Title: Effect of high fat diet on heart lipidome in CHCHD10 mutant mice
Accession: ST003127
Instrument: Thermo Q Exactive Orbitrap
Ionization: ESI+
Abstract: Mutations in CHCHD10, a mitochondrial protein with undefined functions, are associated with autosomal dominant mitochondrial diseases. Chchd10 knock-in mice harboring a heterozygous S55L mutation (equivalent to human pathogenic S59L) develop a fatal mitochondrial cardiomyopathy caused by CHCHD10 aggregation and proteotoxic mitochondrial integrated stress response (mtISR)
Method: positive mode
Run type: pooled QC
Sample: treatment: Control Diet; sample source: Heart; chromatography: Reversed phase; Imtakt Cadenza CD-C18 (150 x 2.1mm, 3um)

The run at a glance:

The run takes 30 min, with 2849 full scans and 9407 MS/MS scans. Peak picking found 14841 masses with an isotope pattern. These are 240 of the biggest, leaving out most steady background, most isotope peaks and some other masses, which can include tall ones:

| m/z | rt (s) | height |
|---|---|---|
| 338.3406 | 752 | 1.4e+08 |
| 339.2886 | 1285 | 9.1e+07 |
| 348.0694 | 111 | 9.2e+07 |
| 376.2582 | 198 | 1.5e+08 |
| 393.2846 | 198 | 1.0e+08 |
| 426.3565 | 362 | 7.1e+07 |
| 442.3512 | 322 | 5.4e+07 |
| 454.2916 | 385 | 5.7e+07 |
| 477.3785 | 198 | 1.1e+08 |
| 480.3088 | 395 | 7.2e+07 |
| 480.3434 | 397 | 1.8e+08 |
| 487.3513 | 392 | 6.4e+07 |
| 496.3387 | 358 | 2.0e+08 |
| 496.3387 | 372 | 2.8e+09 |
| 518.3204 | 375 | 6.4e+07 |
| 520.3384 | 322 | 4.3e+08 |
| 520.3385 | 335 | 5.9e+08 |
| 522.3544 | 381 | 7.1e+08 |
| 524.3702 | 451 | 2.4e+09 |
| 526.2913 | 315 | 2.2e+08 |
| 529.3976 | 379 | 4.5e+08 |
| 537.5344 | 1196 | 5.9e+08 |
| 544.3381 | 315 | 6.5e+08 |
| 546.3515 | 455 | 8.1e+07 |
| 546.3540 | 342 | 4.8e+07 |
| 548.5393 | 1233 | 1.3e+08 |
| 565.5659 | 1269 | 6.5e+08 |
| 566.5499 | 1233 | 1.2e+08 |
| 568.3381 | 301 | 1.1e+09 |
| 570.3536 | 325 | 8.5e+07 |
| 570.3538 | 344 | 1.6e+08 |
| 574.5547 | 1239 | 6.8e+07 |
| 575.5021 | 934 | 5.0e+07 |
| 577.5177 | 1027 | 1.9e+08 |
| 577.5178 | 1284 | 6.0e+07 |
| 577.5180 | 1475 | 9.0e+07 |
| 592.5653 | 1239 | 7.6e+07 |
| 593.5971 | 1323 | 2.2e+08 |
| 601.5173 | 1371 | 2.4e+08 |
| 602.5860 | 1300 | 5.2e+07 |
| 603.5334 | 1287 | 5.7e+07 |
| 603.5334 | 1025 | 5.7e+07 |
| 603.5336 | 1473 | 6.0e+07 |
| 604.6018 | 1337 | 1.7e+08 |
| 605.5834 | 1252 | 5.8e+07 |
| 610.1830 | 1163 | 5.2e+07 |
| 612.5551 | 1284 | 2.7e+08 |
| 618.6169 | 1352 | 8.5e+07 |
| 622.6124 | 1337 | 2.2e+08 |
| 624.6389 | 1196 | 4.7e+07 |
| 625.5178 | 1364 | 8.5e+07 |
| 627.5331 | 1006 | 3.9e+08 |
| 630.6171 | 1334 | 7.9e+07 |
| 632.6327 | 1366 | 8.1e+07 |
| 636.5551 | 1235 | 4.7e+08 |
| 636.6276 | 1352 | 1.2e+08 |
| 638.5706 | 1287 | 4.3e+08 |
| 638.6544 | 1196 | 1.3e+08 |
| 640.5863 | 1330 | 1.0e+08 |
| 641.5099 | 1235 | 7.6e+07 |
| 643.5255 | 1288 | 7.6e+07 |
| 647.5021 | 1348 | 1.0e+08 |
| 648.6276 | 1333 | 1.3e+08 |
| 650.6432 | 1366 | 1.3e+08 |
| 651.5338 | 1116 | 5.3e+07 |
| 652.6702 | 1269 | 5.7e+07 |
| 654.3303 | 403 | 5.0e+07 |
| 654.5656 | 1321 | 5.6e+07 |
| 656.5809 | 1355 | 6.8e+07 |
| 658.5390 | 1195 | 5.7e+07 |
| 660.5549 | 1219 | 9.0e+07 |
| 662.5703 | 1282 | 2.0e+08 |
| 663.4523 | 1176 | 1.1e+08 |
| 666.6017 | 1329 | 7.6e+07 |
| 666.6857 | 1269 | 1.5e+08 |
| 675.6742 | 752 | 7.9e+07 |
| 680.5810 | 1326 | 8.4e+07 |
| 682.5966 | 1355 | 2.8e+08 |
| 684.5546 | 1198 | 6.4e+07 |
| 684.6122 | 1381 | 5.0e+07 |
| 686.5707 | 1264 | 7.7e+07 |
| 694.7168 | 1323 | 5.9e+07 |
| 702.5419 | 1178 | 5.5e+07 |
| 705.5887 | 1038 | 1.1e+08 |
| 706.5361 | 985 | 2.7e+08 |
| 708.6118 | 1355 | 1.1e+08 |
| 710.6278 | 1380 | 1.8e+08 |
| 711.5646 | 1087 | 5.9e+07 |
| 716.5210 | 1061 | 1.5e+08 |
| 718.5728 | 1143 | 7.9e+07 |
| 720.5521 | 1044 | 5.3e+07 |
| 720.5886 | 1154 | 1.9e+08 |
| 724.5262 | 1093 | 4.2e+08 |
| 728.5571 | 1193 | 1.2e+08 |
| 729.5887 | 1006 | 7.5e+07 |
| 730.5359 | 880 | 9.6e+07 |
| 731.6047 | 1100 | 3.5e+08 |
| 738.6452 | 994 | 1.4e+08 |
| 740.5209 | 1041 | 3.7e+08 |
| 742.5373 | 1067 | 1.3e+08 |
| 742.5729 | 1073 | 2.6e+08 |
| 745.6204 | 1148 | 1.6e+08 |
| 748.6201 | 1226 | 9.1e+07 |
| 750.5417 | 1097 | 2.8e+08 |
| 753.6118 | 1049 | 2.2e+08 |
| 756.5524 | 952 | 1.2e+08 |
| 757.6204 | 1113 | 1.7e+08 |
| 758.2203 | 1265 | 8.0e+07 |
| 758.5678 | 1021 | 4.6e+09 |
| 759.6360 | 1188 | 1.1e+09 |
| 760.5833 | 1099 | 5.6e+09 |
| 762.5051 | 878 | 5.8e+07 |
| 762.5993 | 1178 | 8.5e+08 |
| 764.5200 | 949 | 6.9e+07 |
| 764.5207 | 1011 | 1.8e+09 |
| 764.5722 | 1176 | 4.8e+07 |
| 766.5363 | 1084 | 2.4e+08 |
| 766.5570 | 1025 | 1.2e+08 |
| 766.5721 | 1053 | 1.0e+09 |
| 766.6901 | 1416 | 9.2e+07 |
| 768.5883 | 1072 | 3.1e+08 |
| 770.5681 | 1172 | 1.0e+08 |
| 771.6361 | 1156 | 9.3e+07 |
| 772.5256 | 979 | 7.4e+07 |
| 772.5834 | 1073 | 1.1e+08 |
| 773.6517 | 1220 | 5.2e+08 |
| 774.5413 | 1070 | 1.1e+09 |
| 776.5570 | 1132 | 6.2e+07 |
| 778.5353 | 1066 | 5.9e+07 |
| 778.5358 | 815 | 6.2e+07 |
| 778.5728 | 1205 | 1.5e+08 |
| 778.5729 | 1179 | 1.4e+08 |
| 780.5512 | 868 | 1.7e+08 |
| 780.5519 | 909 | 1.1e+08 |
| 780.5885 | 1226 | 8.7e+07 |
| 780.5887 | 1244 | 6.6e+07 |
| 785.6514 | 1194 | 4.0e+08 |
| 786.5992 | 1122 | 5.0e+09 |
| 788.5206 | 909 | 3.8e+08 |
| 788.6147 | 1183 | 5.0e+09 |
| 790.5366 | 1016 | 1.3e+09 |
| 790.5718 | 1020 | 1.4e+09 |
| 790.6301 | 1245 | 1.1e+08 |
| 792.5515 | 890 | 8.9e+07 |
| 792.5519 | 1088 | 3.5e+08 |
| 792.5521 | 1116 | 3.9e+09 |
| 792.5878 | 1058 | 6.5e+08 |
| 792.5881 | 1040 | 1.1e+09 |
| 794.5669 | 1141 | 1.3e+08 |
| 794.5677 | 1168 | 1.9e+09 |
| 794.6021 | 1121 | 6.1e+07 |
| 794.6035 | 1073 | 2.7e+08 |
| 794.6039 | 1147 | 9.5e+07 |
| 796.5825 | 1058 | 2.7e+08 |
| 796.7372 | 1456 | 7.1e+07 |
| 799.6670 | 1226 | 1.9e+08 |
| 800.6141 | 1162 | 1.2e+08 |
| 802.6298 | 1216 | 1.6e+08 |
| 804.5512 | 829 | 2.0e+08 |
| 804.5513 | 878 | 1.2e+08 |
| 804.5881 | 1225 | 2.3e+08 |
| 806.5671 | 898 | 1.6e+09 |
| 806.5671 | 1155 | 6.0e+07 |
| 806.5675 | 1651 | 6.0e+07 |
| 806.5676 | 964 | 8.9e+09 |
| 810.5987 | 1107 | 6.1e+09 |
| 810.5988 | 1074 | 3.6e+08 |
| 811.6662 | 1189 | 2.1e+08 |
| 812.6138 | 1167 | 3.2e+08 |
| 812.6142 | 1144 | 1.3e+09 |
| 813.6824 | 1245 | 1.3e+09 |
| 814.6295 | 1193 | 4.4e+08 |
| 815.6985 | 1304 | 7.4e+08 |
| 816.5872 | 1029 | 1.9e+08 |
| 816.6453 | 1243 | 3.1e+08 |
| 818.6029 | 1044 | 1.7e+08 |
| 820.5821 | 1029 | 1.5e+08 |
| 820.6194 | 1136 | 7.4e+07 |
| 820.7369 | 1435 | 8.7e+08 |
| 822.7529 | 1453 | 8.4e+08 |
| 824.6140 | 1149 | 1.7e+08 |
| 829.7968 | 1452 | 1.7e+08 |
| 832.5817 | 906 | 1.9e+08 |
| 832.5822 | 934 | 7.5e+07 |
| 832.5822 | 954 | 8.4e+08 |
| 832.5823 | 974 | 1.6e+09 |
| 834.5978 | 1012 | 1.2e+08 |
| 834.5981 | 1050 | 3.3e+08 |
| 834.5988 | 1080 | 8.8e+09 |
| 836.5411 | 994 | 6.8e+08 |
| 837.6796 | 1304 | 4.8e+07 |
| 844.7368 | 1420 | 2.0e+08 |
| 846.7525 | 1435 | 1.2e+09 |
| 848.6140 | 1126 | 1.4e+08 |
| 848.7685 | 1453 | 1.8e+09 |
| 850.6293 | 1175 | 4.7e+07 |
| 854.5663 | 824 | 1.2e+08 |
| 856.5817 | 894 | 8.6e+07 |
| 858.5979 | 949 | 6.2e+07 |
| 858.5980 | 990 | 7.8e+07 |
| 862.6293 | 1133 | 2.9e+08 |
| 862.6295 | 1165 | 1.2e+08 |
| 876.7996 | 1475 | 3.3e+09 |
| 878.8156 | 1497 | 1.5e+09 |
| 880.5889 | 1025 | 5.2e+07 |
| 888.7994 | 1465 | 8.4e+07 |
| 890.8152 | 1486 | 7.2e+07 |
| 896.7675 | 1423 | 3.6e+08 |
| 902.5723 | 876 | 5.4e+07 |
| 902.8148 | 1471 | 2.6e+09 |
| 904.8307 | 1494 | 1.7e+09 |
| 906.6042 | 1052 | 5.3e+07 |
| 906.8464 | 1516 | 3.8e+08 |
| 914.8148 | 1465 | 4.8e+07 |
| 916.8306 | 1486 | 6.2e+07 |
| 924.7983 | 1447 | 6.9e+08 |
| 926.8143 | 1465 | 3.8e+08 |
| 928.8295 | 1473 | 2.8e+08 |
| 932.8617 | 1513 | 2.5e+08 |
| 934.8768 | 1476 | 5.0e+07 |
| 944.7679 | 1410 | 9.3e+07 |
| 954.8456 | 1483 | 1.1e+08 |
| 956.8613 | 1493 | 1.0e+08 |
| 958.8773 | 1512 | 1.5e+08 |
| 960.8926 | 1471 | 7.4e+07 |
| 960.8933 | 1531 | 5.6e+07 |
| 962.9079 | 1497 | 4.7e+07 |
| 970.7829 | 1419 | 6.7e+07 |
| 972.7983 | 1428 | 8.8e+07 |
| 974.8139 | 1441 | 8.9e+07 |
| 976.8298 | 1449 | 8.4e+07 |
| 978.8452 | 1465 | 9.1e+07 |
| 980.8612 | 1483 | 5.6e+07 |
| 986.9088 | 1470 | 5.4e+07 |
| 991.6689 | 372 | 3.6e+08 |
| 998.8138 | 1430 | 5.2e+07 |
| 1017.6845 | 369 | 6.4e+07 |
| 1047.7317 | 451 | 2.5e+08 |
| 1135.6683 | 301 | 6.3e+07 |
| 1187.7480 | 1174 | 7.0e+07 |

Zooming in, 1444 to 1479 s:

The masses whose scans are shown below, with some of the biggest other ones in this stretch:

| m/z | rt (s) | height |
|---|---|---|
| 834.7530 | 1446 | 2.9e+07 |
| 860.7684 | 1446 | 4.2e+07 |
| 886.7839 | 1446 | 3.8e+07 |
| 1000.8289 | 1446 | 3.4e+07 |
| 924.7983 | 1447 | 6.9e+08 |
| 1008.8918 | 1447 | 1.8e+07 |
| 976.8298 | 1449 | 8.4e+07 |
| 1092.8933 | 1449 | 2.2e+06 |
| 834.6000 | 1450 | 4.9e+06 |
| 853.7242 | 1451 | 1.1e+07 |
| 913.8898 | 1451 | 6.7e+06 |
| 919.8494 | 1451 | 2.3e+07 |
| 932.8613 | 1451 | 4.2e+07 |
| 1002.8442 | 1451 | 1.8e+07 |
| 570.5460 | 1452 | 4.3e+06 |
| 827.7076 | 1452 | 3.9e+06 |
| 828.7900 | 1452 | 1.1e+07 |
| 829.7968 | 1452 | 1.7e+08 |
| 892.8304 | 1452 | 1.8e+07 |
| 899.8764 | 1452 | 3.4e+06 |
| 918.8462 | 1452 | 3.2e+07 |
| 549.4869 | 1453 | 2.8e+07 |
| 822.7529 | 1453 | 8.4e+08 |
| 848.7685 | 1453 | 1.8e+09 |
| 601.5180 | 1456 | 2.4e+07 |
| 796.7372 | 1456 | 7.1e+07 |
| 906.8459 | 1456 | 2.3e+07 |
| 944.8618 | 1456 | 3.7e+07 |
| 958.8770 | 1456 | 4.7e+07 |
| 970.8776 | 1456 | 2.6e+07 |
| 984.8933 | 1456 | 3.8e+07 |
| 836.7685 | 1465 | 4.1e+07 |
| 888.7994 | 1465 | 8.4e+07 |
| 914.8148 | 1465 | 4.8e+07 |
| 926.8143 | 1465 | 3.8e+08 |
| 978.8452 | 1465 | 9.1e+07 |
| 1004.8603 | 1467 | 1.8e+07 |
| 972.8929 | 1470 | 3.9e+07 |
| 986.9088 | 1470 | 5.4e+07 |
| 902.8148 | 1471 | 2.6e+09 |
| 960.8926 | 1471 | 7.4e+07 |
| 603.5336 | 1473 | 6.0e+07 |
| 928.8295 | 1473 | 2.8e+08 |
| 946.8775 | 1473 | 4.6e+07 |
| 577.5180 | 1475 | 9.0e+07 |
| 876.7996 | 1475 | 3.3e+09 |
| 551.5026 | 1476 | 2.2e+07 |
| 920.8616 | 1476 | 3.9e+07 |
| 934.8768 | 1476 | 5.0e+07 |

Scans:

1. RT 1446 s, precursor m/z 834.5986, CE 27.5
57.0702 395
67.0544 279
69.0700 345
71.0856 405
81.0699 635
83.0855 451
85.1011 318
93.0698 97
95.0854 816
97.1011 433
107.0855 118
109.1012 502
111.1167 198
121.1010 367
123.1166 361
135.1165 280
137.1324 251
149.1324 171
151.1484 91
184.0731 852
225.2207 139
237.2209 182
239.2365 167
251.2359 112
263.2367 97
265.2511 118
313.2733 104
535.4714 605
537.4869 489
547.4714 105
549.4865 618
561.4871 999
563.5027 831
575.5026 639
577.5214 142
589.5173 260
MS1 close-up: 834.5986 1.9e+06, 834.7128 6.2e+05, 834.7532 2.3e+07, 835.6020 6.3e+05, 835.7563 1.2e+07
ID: Probably PC 40:6, C48H84NO8P, as [M+H]+. This scan alone may not settle the call. (p = 0.83) The spectrum may be mixed.
Peak assignments:
  57.0702: C4H9+
  67.0544: C5H7+
  69.0700: C5H9+
  71.0856: C5H11+
  81.0699: C6H9+
  83.0855: C6H11+
  85.1011: C6H13+
  93.0698: C7H9+
  95.0854: C7H11+
  97.1011: C7H13+
  107.0855: C8H11+
  109.1012: C8H13+
  111.1167: C8H15+
  121.1010: C9H13+
  123.1166: C9H15+
  135.1165: C10H15+
  137.1324: C10H17+
  149.1324: C11H17+
  151.1484: C11H19+
  225.2207: C15H29O+
  237.2209: C16H29O+
  239.2365: C16H31O+
  251.2359: C17H31O+
  263.2367: C18H31O+
  313.2733: C19H37O3+
  535.4714: C34H63O4+
  537.4869: C34H65O4+
  547.4714: C35H63O4+
  549.4865: C35H65O4+
  561.4871: C36H65O4+
  563.5027: C36H67O4+
  575.5026: C37H67O4+
  577.5214: C40H67NO+•
  589.5173: C38H69O4+

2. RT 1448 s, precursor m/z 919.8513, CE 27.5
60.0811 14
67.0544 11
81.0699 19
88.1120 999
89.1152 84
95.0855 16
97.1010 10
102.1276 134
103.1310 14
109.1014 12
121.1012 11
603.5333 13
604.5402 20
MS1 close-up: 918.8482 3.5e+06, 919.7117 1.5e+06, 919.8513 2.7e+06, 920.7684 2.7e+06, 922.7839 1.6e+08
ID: Ion formula probably C58H112NO6+. The selected precursor is its M+1 isotope peak. (p = 0.79)

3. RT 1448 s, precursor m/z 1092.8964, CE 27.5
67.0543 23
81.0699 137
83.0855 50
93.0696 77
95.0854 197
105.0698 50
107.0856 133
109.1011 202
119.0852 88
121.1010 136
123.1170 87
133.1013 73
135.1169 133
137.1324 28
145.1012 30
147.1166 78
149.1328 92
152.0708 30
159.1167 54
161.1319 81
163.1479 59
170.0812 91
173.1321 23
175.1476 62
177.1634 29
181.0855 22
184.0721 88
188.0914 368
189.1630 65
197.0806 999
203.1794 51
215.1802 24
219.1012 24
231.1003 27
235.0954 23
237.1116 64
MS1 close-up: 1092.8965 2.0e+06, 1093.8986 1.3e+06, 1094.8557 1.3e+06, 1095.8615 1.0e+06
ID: Small ions: 170.0812 C8H12NO3+, 163.1479 C12H19+, 161.1319 C12H17+, 159.1167 C12H15+, 149.1328 C11H17+, 147.1166 C11H15+, 135.1169 C10H15+, 133.1013 C10H13+, 123.1170 C9H15+, 121.1010 C9H13+, 119.0852 C9H11+, 109.1011 C8H13+, 107.0856 C8H11+, 105.0698 C8H9+, 95.0854 C7H11+, 93.0696 C7H9+, 81.0699 C6H9+.

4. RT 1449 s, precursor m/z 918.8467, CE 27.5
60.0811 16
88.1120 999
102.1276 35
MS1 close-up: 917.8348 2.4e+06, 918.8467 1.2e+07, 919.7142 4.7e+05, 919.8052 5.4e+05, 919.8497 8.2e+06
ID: Ion formula probably C58H112NO6+. (p = 0.87) Likely class: Glycerolipids.

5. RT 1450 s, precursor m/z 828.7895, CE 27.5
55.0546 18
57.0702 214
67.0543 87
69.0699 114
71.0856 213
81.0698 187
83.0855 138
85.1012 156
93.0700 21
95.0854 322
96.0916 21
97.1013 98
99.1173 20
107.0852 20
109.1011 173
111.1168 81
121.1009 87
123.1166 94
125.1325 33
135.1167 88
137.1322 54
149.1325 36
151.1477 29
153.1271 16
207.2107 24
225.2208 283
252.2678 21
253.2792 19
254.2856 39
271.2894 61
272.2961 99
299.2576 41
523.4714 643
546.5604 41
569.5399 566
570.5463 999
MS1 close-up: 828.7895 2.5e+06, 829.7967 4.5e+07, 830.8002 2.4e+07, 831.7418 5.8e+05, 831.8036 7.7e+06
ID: Small ions: 137.1322 C10H17+, 135.1167 C10H15+, 123.1166 C9H15+, 121.1009 C9H13+, 111.1168 C8H15+, 109.1011 C8H13+, 97.1013 C7H13+, 95.0854 C7H11+, 85.1012 C6H13+, 83.0855 C6H11+, 81.0698 C6H9+, 71.0856 C5H11+, 69.0699 C5H9+, 67.0543 C5H7+, 57.0702 C4H9+.

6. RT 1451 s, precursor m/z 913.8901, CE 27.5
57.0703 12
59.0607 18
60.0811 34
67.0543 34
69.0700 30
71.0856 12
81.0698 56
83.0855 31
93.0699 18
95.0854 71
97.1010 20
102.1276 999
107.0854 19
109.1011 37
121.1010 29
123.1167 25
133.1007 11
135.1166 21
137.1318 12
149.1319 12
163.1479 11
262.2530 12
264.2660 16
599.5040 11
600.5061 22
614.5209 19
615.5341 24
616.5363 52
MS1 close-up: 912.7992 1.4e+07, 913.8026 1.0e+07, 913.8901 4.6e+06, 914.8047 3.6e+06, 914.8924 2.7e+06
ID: Small ions: 102.1276 C6H16N+, 95.0854 C7H11+, 81.0698 C6H9+. The spectrum may be mixed.

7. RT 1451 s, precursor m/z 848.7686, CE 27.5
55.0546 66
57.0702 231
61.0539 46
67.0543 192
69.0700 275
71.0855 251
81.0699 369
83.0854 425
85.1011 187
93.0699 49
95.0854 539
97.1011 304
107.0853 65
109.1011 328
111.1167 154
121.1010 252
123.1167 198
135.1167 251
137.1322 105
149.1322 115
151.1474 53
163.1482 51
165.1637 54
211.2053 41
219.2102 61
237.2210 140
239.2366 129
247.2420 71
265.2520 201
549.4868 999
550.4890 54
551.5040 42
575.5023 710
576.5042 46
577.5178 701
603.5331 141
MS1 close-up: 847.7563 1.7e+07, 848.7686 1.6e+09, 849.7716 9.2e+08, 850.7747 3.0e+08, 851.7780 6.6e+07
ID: Level 3: TG 50:2 | C53H98O6 | [M+NH4]+.
Peak assignments:
  55.0546: C4H7+
  57.0702: C4H9+
  67.0543: C5H7+
  69.0700: C5H9+
  71.0855: C5H11+
  81.0699: C6H9+
  83.0854: C6H11+
  85.1011: C6H13+
  93.0699: C7H9+
  95.0854: C7H11+
  97.1011: C7H13+
  107.0853: C8H11+
  109.1011: C8H13+
  111.1167: C8H15+
  121.1010: C9H13+
  123.1167: C9H15+
  135.1167: C10H15+
  137.1322: C10H17+
  149.1322: C11H17+
  151.1474: C11H19+
  163.1482: C12H19+
  165.1637: C12H21+
  211.2053: C14H27O+
  219.2102: C16H27+
  237.2210: C16H29O+
  239.2366: C16H31O+
  247.2420: C18H31+
  265.2520: C18H33O+
  549.4868: C35H65O4+
  551.5040: C35H67O4+
  575.5023: C37H67O4+
  577.5178: C37H69O4+
  603.5331: C39H71O4+

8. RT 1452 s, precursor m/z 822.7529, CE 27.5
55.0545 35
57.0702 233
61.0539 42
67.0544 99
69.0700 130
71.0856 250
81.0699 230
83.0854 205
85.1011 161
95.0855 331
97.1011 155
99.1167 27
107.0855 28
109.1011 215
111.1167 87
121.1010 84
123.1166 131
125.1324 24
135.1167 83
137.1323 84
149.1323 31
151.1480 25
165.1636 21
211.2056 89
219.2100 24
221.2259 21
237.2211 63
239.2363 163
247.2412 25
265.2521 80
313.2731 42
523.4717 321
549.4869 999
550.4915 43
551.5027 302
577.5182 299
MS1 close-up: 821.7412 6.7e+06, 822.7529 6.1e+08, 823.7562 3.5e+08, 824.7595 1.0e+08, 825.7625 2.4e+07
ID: Lipid: TG 48:1 (C51H96O6, [M+NH4]+).
Peak assignments:
  57.0702: C4H9+
  67.0544: C5H7+
  69.0700: C5H9+
  71.0856: C5H11+
  81.0699: C6H9+
  83.0854: C6H11+
  85.1011: C6H13+
  95.0855: C7H11+
  97.1011: C7H13+
  109.1011: C8H13+
  111.1167: C8H15+
  121.1010: C9H13+
  123.1166: C9H15+
  135.1167: C10H15+
  137.1323: C10H17+
  211.2056: C14H27O+
  237.2211: C16H29O+
  239.2363: C16H31O+
  265.2521: C18H33O+
  313.2731: C19H37O3+
  523.4717: C33H63O4+
  549.4869: C35H65O4+
  551.5027: C35H67O4+
  577.5182: C37H69O4+

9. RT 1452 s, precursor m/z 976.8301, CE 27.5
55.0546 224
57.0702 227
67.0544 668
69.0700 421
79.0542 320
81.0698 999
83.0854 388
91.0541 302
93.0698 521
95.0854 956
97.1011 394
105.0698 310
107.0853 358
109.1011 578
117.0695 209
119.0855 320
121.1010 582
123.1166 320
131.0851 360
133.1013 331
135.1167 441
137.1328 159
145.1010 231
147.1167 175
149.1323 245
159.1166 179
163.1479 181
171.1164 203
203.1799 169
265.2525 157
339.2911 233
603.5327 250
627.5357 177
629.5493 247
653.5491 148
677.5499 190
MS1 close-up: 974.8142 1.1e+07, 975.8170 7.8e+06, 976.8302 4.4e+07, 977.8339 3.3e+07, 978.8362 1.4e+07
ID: Composition C63H110NO6+; not identified further. (p = 0.99). Likely class: Glycerolipids.
Peak assignments:
  55.0546: C4H7+
  57.0702: C4H9+
  67.0544: C5H7+
  69.0700: C5H9+
  79.0542: C6H7+
  81.0698: C6H9+
  83.0854: C6H11+
  91.0541: C7H7+
  93.0698: C7H9+
  95.0854: C7H11+
  97.1011: C7H13+
  105.0698: C8H9+
  107.0853: C8H11+
  109.1011: C8H13+
  117.0695: C9H9+
  119.0855: C9H11+
  121.1010: C9H13+
  123.1166: C9H15+
  131.0851: C10H11+
  133.1013: C10H13+
  135.1167: C10H15+
  137.1328: C10H17+
  145.1010: C11H13+
  147.1167: C11H15+
  149.1323: C11H17+
  159.1166: C12H15+
  163.1479: C12H19+
  171.1164: C13H15+
  203.1799: C15H23+
  265.2525: C18H33O+
  339.2911: C24H37N+•
  603.5327: C39H71O4+
  627.5357: C41H71O4+
  629.5493: C41H73O4+
  653.5491: C43H73O4+
  677.5499: C45H73O4+

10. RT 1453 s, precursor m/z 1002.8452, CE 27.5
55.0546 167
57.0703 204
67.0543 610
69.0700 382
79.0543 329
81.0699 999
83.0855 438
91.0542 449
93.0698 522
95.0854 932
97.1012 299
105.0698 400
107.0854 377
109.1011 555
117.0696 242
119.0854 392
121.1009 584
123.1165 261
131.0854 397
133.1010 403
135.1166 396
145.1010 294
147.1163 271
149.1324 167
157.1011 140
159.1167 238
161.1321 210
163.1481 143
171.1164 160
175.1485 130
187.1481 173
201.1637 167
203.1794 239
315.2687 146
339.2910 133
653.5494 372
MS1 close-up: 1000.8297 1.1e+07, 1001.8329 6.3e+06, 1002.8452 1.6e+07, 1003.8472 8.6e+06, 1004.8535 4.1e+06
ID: Level 3: TG 62:9 | C65H108O6 | [M+NH4]+. Only the total of carbons and double bonds is known.
Peak assignments:
  55.0546: C4H7+
  57.0703: C4H9+
  67.0543: C5H7+
  69.0700: C5H9+
  79.0543: C6H7+
  81.0699: C6H9+
  83.0855: C6H11+
  91.0542: C7H7+
  93.0698: C7H9+
  95.0854: C7H11+
  97.1012: C7H13+
  105.0698: C8H9+
  107.0854: C8H11+
  109.1011: C8H13+
  117.0696: C9H9+
  119.0854: C9H11+
  121.1009: C9H13+
  123.1165: C9H15+
  131.0854: C10H11+
  133.1010: C10H13+
  135.1166: C10H15+
  145.1010: C11H13+
  147.1163: C11H15+
  149.1324: C11H17+
  157.1011: C12H13+
  159.1167: C12H15+
  161.1321: C12H17+
  163.1481: C12H19+
  171.1164: C13H15+
  175.1485: C13H19+
  187.1481: C14H19+
  201.1637: C15H21+
  203.1794: C15H23+
  315.2687: C22H35O+
  339.2910: C24H37N+•
  653.5494: C43H73O4+

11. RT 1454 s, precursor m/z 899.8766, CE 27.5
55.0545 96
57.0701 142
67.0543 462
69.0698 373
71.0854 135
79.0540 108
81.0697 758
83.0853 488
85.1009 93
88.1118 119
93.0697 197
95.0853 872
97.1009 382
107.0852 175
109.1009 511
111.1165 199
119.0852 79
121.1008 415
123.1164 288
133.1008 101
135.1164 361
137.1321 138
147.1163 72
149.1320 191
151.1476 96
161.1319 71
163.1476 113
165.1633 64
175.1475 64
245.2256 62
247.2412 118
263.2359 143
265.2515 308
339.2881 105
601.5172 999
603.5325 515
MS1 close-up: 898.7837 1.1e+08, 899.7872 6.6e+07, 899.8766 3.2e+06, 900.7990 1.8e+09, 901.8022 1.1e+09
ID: Small ions: 165.1633 C12H21+, 163.1476 C12H19+, 161.1319 C12H17+, 151.1476 C11H19+, 149.1320 C11H17+, 147.1163 C11H15+, 137.1321 C10H17+, 135.1164 C10H15+, 133.1008 C10H13+, 123.1164 C9H15+, 121.1008 C9H13+, 119.0852 C9H11+, 111.1165 C8H15+, 109.1009 C8H13+, 107.0852 C8H11+, 97.1009 C7H13+, 95.0853 C7H11+, 93.0697 C7H9+, 88.1118 C5H14N+, 85.1009 C6H13+, 83.0853 C6H11+, 81.0697 C6H9+, 79.0540 C6H7+, 71.0854 C5H11+, 69.0698 C5H9+, 67.0543 C5H7+, 57.0701 C4H9+, 55.0545 C4H7+. The spectrum may be mixed.

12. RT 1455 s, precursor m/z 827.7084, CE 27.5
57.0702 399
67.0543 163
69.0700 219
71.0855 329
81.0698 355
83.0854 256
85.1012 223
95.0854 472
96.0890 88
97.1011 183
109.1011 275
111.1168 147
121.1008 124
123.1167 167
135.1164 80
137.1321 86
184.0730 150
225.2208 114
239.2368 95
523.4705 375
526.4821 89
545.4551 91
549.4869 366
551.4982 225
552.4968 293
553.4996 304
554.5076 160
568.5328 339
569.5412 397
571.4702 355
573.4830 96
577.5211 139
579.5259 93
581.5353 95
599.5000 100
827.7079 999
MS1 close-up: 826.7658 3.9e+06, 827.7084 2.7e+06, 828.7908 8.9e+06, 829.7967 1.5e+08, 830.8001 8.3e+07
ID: Elutes with scan 8, and the two masses fit one molecule, C51H96O6, as [M+NH4]+ there and [M+Na]+ here. Going by this scan only: Small ions: 137.1321 C10H17+, 135.1164 C10H15+, 123.1167 C9H15+, 121.1008 C9H13+, 111.1168 C8H15+, 109.1011 C8H13+, 97.1011 C7H13+, 95.0854 C7H11+, 85.1012 C6H13+, 83.0854 C6H11+, 81.0698 C6H9+, 71.0855 C5H11+, 69.0700 C5H9+, 67.0543 C5H7+, 57.0702 C4H9+.

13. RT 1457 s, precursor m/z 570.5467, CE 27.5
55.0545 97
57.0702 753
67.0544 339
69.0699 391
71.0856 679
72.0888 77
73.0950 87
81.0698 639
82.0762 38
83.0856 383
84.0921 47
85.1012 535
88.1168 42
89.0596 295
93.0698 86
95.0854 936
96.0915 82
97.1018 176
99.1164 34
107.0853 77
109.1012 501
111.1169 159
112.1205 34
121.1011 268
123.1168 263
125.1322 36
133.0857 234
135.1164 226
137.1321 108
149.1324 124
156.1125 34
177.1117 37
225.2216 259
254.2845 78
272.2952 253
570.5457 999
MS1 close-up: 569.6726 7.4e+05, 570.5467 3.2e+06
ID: Small ions: 149.1324 C11H17+, 137.1321 C10H17+, 135.1164 C10H15+, 133.0857 C6H13O3+, 123.1168 C9H15+, 121.1011 C9H13+, 111.1169 C8H15+, 109.1012 C8H13+, 107.0853 C8H11+, 95.0854 C7H11+, 93.0698 C7H9+, 89.0596 C4H9O2+, 85.1012 C6H13+, 83.0856 C6H11+, 81.0698 C6H9+, 71.0856 C5H11+, 69.0699 C5H9+, 67.0544 C5H7+, 57.0702 C4H9+, 55.0545 C4H7+.

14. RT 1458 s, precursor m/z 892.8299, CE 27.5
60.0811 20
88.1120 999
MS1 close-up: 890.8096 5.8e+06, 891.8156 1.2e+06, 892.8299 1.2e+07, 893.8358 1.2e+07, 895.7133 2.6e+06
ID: Ion formula probably C56H110NO6+. (p = 0.77).
Peak assignments:
  88.1120: C5H14N+

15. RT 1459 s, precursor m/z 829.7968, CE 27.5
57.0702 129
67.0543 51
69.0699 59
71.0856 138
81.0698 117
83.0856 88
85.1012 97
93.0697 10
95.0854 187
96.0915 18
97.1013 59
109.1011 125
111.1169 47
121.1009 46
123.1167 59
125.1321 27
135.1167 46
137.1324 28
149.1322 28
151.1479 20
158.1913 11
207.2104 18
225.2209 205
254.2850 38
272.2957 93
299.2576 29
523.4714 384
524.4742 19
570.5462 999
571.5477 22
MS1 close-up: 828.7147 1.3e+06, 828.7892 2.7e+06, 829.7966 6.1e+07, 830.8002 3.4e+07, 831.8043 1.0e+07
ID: Small ions: 123.1167 C9H15+, 109.1011 C8H13+, 97.1013 C7H13+, 95.0854 C7H11+, 85.1012 C6H13+, 83.0856 C6H11+, 81.0698 C6H9+, 71.0856 C5H11+, 69.0699 C5H9+, 67.0543 C5H7+, 57.0702 C4H9+.

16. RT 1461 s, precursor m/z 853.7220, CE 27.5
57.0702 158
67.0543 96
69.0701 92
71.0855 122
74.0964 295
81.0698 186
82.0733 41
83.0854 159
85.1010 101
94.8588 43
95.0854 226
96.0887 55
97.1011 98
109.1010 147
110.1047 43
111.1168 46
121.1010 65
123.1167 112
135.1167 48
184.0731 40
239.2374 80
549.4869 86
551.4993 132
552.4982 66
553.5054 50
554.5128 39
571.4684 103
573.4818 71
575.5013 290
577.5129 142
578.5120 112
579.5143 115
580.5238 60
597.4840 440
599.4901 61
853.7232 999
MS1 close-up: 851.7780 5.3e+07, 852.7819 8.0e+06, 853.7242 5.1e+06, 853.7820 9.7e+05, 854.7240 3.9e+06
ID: Elutes with scan 7, and together they fit one molecule, C53H98O6, as [M+NH4]+ there and [M+Na]+ here. The ion is then C53H98NaO6+.
Peak assignments:
  57.0702: C4H9+
  67.0543: C5H7+
  69.0701: C5H9+
  71.0855: C5H11+
  81.0698: C6H9+
  83.0854: C6H11+
  85.1010: C6H13+
  95.0854: C7H11+
  97.1011: C7H13+
  109.1010: C8H13+
  111.1168: C8H15+
  121.1010: C9H13+
  123.1167: C9H15+
  135.1167: C10H15+
  239.2374: C16H31O+
  549.4869: C35H65O4+
  551.4993: C33H68NaO4+
  571.4684: C35H64NaO4+
  597.4840: C37H66NaO4+
  853.7232: precursor

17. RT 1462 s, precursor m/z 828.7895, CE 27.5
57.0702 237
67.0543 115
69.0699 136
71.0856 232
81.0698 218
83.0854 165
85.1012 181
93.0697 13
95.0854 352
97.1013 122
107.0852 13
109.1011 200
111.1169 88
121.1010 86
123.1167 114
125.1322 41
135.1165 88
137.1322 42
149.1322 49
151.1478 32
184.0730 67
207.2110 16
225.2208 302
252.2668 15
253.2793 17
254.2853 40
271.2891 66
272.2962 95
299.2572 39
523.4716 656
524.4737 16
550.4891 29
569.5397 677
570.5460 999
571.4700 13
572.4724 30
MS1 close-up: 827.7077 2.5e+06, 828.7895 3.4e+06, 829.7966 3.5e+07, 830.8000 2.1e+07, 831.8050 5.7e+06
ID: Small ions: 135.1165 C10H15+, 123.1167 C9H15+, 121.1010 C9H13+, 111.1169 C8H15+, 109.1011 C8H13+, 97.1013 C7H13+, 95.0854 C7H11+, 85.1012 C6H13+, 83.0854 C6H11+, 81.0698 C6H9+, 71.0856 C5H11+, 69.0699 C5H9+, 67.0543 C5H7+, 57.0702 C4H9+.

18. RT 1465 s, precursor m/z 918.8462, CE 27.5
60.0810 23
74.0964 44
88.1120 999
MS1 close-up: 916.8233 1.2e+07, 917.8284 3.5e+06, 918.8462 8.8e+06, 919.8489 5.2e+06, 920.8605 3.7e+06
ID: Composition C58H112NO6+; not identified further. (p = 0.91) Likely class: Glycerolipids.

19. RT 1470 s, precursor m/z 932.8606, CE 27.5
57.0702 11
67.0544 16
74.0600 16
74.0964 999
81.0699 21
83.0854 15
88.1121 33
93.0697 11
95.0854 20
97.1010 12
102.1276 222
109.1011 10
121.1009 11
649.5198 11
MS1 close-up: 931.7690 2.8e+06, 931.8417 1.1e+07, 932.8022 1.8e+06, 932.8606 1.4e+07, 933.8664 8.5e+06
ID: Composition C59H114NO6+; not identified further. (p = 0.96) Likely class: Glycerolipids.

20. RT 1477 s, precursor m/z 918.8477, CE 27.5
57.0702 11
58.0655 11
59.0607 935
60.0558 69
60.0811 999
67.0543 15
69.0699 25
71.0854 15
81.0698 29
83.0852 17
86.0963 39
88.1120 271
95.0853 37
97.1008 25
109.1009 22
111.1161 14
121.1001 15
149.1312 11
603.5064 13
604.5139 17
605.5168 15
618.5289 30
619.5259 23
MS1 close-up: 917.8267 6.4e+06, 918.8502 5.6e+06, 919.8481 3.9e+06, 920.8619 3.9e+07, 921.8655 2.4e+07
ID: Ion formula probably C58H112NO6+. (p = 0.89) Likely class: Glycerolipids. This scan alone may not settle the call.

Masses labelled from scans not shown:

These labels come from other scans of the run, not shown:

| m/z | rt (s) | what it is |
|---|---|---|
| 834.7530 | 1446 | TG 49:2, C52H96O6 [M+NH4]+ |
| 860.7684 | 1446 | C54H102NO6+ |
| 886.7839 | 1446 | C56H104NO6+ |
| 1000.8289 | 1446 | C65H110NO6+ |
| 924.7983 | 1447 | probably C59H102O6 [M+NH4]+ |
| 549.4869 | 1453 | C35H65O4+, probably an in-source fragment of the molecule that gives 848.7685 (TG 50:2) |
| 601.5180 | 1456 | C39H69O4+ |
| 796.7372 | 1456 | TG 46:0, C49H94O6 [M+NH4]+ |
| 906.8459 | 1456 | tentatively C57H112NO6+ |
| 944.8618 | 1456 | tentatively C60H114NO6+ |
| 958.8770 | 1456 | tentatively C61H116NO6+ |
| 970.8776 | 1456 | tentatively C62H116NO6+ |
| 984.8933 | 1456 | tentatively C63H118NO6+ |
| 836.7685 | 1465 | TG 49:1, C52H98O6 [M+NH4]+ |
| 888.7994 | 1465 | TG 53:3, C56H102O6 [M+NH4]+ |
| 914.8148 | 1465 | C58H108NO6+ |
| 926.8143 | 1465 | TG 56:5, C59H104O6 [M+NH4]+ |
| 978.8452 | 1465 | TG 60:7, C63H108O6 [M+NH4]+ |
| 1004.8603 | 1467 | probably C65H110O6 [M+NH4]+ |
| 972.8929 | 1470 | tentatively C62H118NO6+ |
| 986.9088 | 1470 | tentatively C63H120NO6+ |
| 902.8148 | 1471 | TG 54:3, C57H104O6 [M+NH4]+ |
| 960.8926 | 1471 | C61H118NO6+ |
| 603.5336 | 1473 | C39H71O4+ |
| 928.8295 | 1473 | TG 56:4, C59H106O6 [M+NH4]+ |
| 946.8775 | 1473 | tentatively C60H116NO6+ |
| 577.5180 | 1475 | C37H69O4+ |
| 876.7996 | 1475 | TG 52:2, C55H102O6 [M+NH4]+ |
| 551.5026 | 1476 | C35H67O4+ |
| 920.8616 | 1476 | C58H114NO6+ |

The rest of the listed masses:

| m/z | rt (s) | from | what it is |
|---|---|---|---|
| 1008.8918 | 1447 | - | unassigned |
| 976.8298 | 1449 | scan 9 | C63H110NO6+ |
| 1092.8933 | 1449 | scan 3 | unassigned |
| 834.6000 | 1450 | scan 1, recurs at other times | likely PC 40:6, C48H84NO8P [M+H]+ (the spectrum may be mixed) (perhaps background, or a peak's tail) |
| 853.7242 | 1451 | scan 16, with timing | probably [M+Na]+ of the molecule that gives 848.7685 (TG 50:2) |
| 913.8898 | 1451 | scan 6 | unassigned |
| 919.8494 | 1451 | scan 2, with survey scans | probably an isotope peak of 918.8462 |
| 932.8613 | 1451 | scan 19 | C59H114NO6+ |
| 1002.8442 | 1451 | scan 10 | TG 62:9, C65H108O6 [M+NH4]+ |
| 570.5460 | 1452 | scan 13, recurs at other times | unassigned (perhaps background, or a peak's tail) |
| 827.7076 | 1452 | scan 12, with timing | probably [M+Na]+ of the molecule that gives 822.7529 (TG 48:1) |
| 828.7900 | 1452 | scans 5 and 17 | unassigned |
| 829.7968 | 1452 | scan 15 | unassigned |
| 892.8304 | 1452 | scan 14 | tentatively C56H110NO6+ |
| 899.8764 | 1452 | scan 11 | unassigned |
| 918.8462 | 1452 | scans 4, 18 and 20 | tentatively C58H112NO6+ |
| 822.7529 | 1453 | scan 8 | TG 48:1, C51H96O6 [M+NH4]+ |
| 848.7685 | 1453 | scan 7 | TG 50:2, C53H98O6 [M+NH4]+ |
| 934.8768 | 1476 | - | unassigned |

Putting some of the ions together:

- At 1453 s, 3 masses probably come from one molecule, TG 50:2 (C53H98O6): 848.7685 [M+NH4]+, 853.7242 [M+Na]+ and 549.4869 fragment.
- At 1453 s, 2 masses probably come from one molecule, TG 48:1 (C51H96O6): 822.7529 [M+NH4]+ and 827.7076 [M+Na]+.